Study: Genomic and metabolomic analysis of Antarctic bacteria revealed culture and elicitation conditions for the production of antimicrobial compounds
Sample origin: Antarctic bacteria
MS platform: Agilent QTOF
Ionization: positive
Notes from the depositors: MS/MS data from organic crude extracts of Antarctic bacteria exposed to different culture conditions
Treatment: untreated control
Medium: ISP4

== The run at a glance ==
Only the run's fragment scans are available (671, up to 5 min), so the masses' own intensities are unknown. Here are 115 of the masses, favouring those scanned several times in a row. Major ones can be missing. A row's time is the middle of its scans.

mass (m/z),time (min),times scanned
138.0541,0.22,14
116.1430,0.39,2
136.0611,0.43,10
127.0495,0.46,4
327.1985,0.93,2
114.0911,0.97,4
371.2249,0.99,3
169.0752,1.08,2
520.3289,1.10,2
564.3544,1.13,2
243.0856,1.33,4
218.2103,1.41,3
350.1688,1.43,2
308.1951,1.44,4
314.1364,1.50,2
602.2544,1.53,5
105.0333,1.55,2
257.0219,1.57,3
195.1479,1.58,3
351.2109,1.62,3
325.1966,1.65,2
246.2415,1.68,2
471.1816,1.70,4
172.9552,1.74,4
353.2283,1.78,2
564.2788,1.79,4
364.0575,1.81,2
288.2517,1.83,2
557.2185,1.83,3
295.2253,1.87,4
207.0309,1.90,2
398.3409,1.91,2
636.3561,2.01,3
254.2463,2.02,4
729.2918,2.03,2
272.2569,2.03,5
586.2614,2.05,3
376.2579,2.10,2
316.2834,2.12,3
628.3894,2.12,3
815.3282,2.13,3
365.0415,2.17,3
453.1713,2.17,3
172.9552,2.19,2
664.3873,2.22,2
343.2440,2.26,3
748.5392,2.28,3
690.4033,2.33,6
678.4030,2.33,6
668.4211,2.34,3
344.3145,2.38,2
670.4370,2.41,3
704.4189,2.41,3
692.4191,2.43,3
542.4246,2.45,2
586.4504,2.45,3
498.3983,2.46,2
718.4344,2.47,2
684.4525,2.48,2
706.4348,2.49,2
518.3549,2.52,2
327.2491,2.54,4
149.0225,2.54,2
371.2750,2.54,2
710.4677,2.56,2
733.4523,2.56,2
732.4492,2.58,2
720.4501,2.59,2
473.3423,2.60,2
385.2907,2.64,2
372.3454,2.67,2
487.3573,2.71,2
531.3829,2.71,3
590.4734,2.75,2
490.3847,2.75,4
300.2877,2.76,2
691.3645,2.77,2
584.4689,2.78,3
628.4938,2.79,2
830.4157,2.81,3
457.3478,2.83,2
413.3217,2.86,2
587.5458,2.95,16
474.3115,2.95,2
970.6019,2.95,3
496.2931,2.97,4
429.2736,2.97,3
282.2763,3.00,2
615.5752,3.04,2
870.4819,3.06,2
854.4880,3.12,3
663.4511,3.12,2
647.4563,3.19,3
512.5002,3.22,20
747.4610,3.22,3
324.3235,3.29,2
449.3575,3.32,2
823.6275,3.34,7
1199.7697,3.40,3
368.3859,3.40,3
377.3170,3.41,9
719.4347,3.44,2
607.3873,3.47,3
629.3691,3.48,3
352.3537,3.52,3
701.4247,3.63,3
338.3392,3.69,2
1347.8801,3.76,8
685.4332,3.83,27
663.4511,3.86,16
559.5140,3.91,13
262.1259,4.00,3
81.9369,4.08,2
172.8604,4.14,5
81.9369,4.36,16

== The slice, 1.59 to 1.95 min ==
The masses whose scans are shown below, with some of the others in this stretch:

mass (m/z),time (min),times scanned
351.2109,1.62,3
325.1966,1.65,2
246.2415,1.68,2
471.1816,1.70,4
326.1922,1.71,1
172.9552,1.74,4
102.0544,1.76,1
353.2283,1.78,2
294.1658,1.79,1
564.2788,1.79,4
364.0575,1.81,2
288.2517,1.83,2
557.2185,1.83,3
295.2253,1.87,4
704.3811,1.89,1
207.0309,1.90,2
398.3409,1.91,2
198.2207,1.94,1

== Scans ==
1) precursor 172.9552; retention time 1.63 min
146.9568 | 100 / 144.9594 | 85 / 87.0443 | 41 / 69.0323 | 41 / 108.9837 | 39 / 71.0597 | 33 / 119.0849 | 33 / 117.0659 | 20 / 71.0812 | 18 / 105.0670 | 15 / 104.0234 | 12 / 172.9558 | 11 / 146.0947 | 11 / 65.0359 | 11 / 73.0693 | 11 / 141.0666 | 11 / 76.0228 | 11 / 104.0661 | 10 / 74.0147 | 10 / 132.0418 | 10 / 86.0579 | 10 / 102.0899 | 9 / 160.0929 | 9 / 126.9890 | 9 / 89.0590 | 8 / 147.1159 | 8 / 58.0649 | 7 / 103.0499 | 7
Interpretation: Reads as inorganic or metal-containing ion. This scan alone may not settle the call. (p = 0.78)

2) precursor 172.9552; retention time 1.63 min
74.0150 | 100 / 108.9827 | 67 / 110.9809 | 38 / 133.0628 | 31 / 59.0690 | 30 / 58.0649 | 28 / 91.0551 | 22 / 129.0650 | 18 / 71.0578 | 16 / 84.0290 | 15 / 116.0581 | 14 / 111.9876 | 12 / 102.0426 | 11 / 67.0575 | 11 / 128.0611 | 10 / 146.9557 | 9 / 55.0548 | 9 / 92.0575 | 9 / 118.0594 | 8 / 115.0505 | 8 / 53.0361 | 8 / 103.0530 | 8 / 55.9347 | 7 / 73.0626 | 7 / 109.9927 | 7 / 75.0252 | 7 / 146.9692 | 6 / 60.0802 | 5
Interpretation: Reads as inorganic or metal-containing ion. This scan alone may not settle the call. (p = 0.78)

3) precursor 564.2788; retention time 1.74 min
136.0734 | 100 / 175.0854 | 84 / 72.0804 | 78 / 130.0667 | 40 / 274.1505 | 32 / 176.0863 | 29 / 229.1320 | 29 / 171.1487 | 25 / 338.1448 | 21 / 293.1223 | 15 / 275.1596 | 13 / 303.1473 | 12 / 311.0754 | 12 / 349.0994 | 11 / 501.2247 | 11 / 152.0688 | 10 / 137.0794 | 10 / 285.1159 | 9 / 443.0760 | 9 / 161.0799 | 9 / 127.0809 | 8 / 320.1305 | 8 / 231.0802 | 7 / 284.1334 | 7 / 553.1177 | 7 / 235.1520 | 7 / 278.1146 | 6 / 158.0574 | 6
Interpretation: Best ion formula, uncertain: C30H38N5O6+. (p = 0.54).
Fragment ions: 72.0804: C4H10N+; 161.0799: C7H13O4+; 171.1487: C9H19N2O+; 175.0854: C10H11N2O+; 229.1320: C14H17N2O+; 231.0802: C17H11O+; 235.1520: C11H23O5+; 274.1505: C10H20N5O4+; 275.1596: C12H23N2O5+; 284.1334: C11H18N5O4+; 285.1159: C11H17N4O5+; 293.1223: C13H17N4O4+; 303.1473: C20H19N2O+; 311.0754: C15H11N4O4+; 338.1448: C14H20N5O5+

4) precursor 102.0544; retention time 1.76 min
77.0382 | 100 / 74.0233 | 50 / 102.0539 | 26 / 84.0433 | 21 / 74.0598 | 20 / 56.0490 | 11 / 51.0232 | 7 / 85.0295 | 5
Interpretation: C4H8NO2+; most likely C4H7NO2 as [M+H]+. No structure assigned. (p = 0.98).
Ranked candidates for C4H7NO2 [M+H]+: Homoserine lactone, NC1CCOC1=O 0.15; something else 0.85
Fragment ions: 56.0490: C3H6N+ loss of CH2O2; 74.0233: C2H4NO2+ loss of C2H4; 74.0598: C3H8NO+ loss of CO; 84.0433: C4H6NO+ loss of H2O; 85.0295: C4H5O2+ loss of NH3; 102.0539: C4H8NO2+ (precursor)

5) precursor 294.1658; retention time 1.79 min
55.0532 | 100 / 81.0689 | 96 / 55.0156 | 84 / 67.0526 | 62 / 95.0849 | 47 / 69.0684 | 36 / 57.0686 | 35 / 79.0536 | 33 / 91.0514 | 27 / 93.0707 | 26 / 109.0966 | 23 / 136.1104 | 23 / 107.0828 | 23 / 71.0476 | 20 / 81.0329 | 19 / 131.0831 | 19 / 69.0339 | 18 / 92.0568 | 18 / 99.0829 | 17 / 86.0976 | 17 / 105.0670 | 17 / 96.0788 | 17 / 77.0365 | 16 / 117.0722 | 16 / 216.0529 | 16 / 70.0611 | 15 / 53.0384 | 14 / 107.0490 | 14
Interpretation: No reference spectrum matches. No confident formula. Low-mass fragments fit 93.0707 C7H9+, 86.0976 C5H12N+, 69.0684 C5H9+, 57.0686 C4H9+, 55.0532 C4H7+. Possible markers: 86.0976 (leucine or isoleucine immonium).

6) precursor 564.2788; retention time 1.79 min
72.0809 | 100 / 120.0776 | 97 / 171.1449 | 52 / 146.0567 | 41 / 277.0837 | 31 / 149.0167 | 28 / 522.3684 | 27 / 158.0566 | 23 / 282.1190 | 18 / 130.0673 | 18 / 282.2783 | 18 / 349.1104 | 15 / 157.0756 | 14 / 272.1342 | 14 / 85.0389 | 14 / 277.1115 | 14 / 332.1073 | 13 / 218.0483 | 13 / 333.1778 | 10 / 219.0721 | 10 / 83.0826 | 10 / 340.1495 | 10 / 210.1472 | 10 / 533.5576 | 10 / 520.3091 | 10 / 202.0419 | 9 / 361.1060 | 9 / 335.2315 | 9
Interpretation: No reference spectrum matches. No confident formula. Low-mass fragments fit 85.0389 C3H5N2O+, 72.0809 C4H10N+.

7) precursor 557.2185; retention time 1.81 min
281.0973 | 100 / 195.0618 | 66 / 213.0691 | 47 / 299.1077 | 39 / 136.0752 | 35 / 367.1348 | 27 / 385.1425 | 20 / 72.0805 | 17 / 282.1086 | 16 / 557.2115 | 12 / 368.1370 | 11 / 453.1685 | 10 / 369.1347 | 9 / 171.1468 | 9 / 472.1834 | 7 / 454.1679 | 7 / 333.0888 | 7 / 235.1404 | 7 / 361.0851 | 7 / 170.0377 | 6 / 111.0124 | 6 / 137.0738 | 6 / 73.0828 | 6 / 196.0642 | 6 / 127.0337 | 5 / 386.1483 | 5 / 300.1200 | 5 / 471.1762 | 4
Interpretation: [M+Na]+ of C24H38O13, probably CC(O)CC(=O)OC(C)CC(=O)OC(C)CC(=O)OC(C)CC(=O)OC(C)CC(=O)OC(C)CC(=O)O. (p = 0.75). Class: Carboxylic acids and derivatives.
Ranked candidates for C24H38O13 [M+Na]+: CC(O)CC(=O)OC(C)CC(=O)OC(C)CC(=O)OC(C)CC(=O)OC(C)CC(=O)OC(C)CC(=O)O 0.75; something else 0.25
Fragment ions: 195.0618: C8H12NaO4+; 213.0691: C17H9+; 385.1425: C16H26NaO9+; 453.1685: C20H30NaO10+

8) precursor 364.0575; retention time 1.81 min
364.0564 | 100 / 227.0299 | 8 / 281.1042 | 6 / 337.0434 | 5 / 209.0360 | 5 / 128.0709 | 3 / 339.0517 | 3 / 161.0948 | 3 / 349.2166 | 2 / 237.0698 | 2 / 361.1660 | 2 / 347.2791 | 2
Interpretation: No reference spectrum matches. Formula candidates: C17H15ClNO6+ 0.13.

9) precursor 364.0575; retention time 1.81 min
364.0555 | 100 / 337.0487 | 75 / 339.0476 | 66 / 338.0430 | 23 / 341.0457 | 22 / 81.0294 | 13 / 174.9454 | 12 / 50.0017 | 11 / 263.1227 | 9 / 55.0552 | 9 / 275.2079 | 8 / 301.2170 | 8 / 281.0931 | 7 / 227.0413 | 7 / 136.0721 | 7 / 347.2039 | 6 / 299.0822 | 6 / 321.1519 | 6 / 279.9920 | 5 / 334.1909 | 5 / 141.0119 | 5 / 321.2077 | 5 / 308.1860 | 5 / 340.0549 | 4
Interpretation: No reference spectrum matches. Formula candidates: C15H14N3O6S+ 0.28. Precursor loses HCN to 337.0487. Low-mass fragments fit 55.0552 C4H7+.

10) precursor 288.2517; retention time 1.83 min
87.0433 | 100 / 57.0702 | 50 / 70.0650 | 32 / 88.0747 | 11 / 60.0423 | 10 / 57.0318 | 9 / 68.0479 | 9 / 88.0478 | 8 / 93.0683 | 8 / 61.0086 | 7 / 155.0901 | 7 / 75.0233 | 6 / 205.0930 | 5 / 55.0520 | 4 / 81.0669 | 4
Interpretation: The ion is C16H34NO3+. This scan alone may not settle the call. (p = 0.96).
Fragment ions: 57.0318: C3H5O+; 57.0702: C4H9+; 68.0479: C4H6N+; 70.0650: C4H8N+; 87.0433: C4H7O2+; 88.0747: C4H10NO+; 93.0683: C7H9+

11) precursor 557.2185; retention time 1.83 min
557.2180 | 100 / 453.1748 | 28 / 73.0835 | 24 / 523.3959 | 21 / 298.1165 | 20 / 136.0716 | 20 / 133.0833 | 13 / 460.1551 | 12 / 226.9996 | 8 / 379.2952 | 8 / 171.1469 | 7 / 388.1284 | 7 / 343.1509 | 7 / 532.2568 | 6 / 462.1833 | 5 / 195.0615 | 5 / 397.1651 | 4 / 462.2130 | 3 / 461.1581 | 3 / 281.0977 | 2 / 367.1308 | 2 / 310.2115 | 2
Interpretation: [M+Na]+ of C24H38O13, probably CC(O)CC(=O)OC(C)CC(=O)OC(C)CC(=O)OC(C)CC(=O)OC(C)CC(=O)OC(C)CC(=O)O. (p = 0.75). Class: Carboxylic acids and derivatives. This scan alone may not settle the call.
Ranked candidates for C24H38O13 [M+Na]+: CC(O)CC(=O)OC(C)CC(=O)OC(C)CC(=O)OC(C)CC(=O)OC(C)CC(=O)OC(C)CC(=O)O 0.75; something else 0.25
Fragment ions: 195.0615: C8H12NaO4+; 343.1509: C18H24NaO5+; 557.2180: C24H38NaO13+ (precursor)

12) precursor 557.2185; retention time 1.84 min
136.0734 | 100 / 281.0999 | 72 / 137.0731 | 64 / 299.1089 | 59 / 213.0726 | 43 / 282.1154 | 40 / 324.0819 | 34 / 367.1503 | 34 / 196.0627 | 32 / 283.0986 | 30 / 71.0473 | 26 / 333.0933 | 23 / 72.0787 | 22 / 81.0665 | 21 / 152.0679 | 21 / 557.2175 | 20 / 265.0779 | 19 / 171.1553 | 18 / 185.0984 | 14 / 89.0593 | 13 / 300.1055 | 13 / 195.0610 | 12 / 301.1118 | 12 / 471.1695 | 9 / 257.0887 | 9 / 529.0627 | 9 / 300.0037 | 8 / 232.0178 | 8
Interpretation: [M+Na]+ of C24H38O13, probably CC(O)CC(=O)OC(C)CC(=O)OC(C)CC(=O)OC(C)CC(=O)OC(C)CC(=O)OC(C)CC(=O)O. (p = 0.75). Class: Carboxylic acids and derivatives. This scan alone may not settle the call.
Ranked candidates for C24H38O13 [M+Na]+: CC(O)CC(=O)OC(C)CC(=O)OC(C)CC(=O)OC(C)CC(=O)OC(C)CC(=O)OC(C)CC(=O)O 0.75; something else 0.25
Fragment ions: 71.0473: C4H7O+; 89.0593: C4H9O2+; 195.0610: C8H12NaO4+; 213.0726: C8H14NaO5+; 283.0986: C10H19O9+; 333.0933: C15H18NaO7+; 367.1503: C22H23O5+; 557.2175: C24H38NaO13+ (precursor)

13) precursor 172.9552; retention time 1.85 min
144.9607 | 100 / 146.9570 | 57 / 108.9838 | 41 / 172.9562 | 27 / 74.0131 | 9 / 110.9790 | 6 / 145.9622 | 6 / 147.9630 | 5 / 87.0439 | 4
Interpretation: Reads as inorganic or metal-containing ion. (p = 0.80)

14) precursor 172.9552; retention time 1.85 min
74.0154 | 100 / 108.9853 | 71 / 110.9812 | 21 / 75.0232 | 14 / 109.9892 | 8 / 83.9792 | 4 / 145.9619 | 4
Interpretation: Best ion formula, uncertain: C7H3Cl2O+. May be an in-source fragment. (p = 0.79)

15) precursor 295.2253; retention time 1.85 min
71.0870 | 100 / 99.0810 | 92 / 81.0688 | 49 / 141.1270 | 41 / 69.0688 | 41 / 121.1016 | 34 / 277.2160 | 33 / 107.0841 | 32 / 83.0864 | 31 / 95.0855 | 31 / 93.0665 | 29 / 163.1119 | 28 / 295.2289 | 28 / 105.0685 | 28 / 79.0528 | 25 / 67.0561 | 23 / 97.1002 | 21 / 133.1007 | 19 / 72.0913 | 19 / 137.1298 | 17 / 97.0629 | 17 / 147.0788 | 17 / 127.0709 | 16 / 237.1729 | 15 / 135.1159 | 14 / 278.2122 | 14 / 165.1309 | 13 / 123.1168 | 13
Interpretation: The ion is C18H31O3+. (p = 1.00).
Fragment ions: 69.0688: C5H9+; 79.0528: C6H7+; 81.0688: C6H9+; 83.0864: C6H11+; 95.0855: C7H11+; 97.0629: C6H9O+; 97.1002: C7H13+; 99.0810: C6H11O+; 105.0685: C8H9+; 107.0841: C8H11+; 121.1016: C9H13+; 123.1168: C9H15+; 133.1007: C10H13+; 135.1159: C10H15+; 141.1270: C9H17O+; 147.0788: C10H11O+; 163.1119: C11H15O+; 277.2160: C18H29O2+ loss of H2O; 295.2289: C18H31O3+ (precursor)

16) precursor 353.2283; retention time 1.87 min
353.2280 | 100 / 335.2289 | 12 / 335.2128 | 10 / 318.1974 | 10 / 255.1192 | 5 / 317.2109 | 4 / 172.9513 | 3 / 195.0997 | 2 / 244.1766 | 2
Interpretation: Best ion formula, uncertain: C18H34NaO5+. This scan alone may not settle the call.

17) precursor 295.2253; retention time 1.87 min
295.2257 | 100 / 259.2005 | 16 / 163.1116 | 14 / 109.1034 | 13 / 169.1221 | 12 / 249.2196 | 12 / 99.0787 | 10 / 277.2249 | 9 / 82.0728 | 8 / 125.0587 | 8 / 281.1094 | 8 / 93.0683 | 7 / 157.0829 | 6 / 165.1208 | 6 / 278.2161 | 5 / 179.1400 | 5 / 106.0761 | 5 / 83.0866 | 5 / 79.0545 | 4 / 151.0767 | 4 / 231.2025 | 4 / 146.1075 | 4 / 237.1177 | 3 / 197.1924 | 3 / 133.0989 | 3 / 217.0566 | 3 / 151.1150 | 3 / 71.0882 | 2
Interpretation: Best ion formula, uncertain: C18H31O3+.

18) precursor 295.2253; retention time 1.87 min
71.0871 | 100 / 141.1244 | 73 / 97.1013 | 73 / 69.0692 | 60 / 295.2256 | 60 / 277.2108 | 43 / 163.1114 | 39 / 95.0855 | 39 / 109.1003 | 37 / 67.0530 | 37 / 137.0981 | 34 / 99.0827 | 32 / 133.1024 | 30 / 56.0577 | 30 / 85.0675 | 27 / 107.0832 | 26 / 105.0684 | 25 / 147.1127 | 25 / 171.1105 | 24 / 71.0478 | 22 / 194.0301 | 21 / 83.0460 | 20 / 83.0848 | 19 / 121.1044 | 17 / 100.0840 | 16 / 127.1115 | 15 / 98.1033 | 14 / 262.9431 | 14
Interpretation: The ion is C18H31O3+. Much of the strong signal is not assigned to this ion.

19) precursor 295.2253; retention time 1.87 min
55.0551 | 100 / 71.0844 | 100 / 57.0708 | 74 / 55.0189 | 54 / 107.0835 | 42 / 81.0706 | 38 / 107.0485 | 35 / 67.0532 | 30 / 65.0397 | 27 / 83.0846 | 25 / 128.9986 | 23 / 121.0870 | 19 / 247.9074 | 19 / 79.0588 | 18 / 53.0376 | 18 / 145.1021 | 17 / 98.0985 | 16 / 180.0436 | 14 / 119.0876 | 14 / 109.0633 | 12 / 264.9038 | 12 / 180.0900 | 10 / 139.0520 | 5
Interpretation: C18H31O3+; most likely C18H30O3 as [M+H]+. No structure assigned. (p = 0.74).
Fragment ions: 53.0376: C4H5+; 55.0189: C3H3O+; 55.0551: C4H7+; 57.0708: C4H9+; 65.0397: C5H5+; 67.0532: C5H7+; 71.0844: C5H11+; 81.0706: C6H9+; 83.0846: C6H11+; 107.0485: C7H7O+; 109.0633: C7H9O+; 121.0870: C5H13O3+; 145.1021: C11H13+

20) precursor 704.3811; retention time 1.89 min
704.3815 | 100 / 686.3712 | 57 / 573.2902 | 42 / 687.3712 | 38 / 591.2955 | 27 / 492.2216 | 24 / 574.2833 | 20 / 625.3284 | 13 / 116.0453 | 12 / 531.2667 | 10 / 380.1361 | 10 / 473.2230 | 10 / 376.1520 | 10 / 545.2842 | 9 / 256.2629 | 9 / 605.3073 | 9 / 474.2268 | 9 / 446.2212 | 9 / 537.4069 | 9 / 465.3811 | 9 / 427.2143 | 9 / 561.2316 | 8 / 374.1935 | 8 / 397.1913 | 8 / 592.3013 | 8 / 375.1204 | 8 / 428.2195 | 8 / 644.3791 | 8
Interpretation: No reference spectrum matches. Formula candidates: C38H58NO9S+ 0.49. Precursor loses H2O to 686.3712.

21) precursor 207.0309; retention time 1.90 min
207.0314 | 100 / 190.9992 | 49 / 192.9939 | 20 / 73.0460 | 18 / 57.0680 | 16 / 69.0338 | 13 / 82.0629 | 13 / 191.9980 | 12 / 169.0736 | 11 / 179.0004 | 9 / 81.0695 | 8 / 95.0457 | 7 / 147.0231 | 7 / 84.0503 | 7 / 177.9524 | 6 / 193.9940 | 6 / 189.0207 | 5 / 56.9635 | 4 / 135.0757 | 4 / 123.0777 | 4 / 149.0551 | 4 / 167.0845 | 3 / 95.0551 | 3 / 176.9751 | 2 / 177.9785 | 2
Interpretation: Best ion formula, uncertain: C11H8KN2+. This ion alone may not settle the call.

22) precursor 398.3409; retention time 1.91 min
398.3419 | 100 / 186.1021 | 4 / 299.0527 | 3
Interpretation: The ion is C27H44NO+. (p = 0.98) Class: Steroids and steroid derivatives. This scan alone may not settle the call.

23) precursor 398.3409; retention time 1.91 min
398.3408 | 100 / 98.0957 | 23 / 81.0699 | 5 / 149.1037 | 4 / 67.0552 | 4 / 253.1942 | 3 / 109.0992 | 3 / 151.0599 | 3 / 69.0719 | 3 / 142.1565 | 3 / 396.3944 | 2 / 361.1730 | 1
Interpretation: [M+H]+ of C27H43NO; best candidate, uncertain: Solanidine, CC1CCC2C(C)C3C(CC4C5CC=C6CC(O)CCC6(C)C5CCC43C)N2C1. (p = 0.56). Class: Steroids and steroid derivatives.
Ranked candidates for C27H43NO [M+H]+: Solanidine, CC1CCC2C(C)C3C(CC4C5CC=C6CC(O)CCC6(C)C5CCC43C)N2C1 0.56; Veralinine, CC1CCC(C(C)C2(C)CCC3C2=CCC2C3CC=C3CC(O)CCC32C)NC1 0.08; CC1CCC2C(C)C3C(CC4C5CCC6=CC(O)CCC6(C)C5CCC43C)N2C1 0.04; something else 0.32
Fragment ions: 67.0552: C5H7+; 81.0699: C6H9+; 98.0957: C6H12N+; 253.1942: C19H25+; 398.3408: C27H44NO+ (precursor)

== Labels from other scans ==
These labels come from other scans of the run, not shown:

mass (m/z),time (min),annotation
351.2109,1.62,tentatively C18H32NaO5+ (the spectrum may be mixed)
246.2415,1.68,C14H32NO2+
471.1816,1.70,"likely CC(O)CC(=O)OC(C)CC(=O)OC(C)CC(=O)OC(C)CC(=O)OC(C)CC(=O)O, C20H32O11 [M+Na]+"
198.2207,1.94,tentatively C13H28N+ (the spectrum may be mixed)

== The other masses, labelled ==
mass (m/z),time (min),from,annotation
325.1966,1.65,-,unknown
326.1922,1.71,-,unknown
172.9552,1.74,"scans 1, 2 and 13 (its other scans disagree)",probably an inorganic or metal-containing ion
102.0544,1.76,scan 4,probably C4H7NO2 [M+H]+
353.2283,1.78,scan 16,tentatively C18H34NaO5+
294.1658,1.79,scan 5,unknown
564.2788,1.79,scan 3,tentatively C30H38N5O6+
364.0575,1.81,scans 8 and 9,unknown
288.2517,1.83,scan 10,probably C16H34NO3+
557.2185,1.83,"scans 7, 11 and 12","likely CC(O)CC(=O)OC(C)CC(=O)OC(C)CC(=O)OC(C)CC(=O)OC(C)CC(=O)OC(C)CC(=O)O, C24H38O13 [M+Na]+, usually a lab contaminant"
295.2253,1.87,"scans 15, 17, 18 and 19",probably C18H30O3 [M+H]+
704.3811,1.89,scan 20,unknown
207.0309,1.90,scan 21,tentatively C11H8KN2+
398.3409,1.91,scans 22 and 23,"tentatively Solanidine, C27H43NO [M+H]+"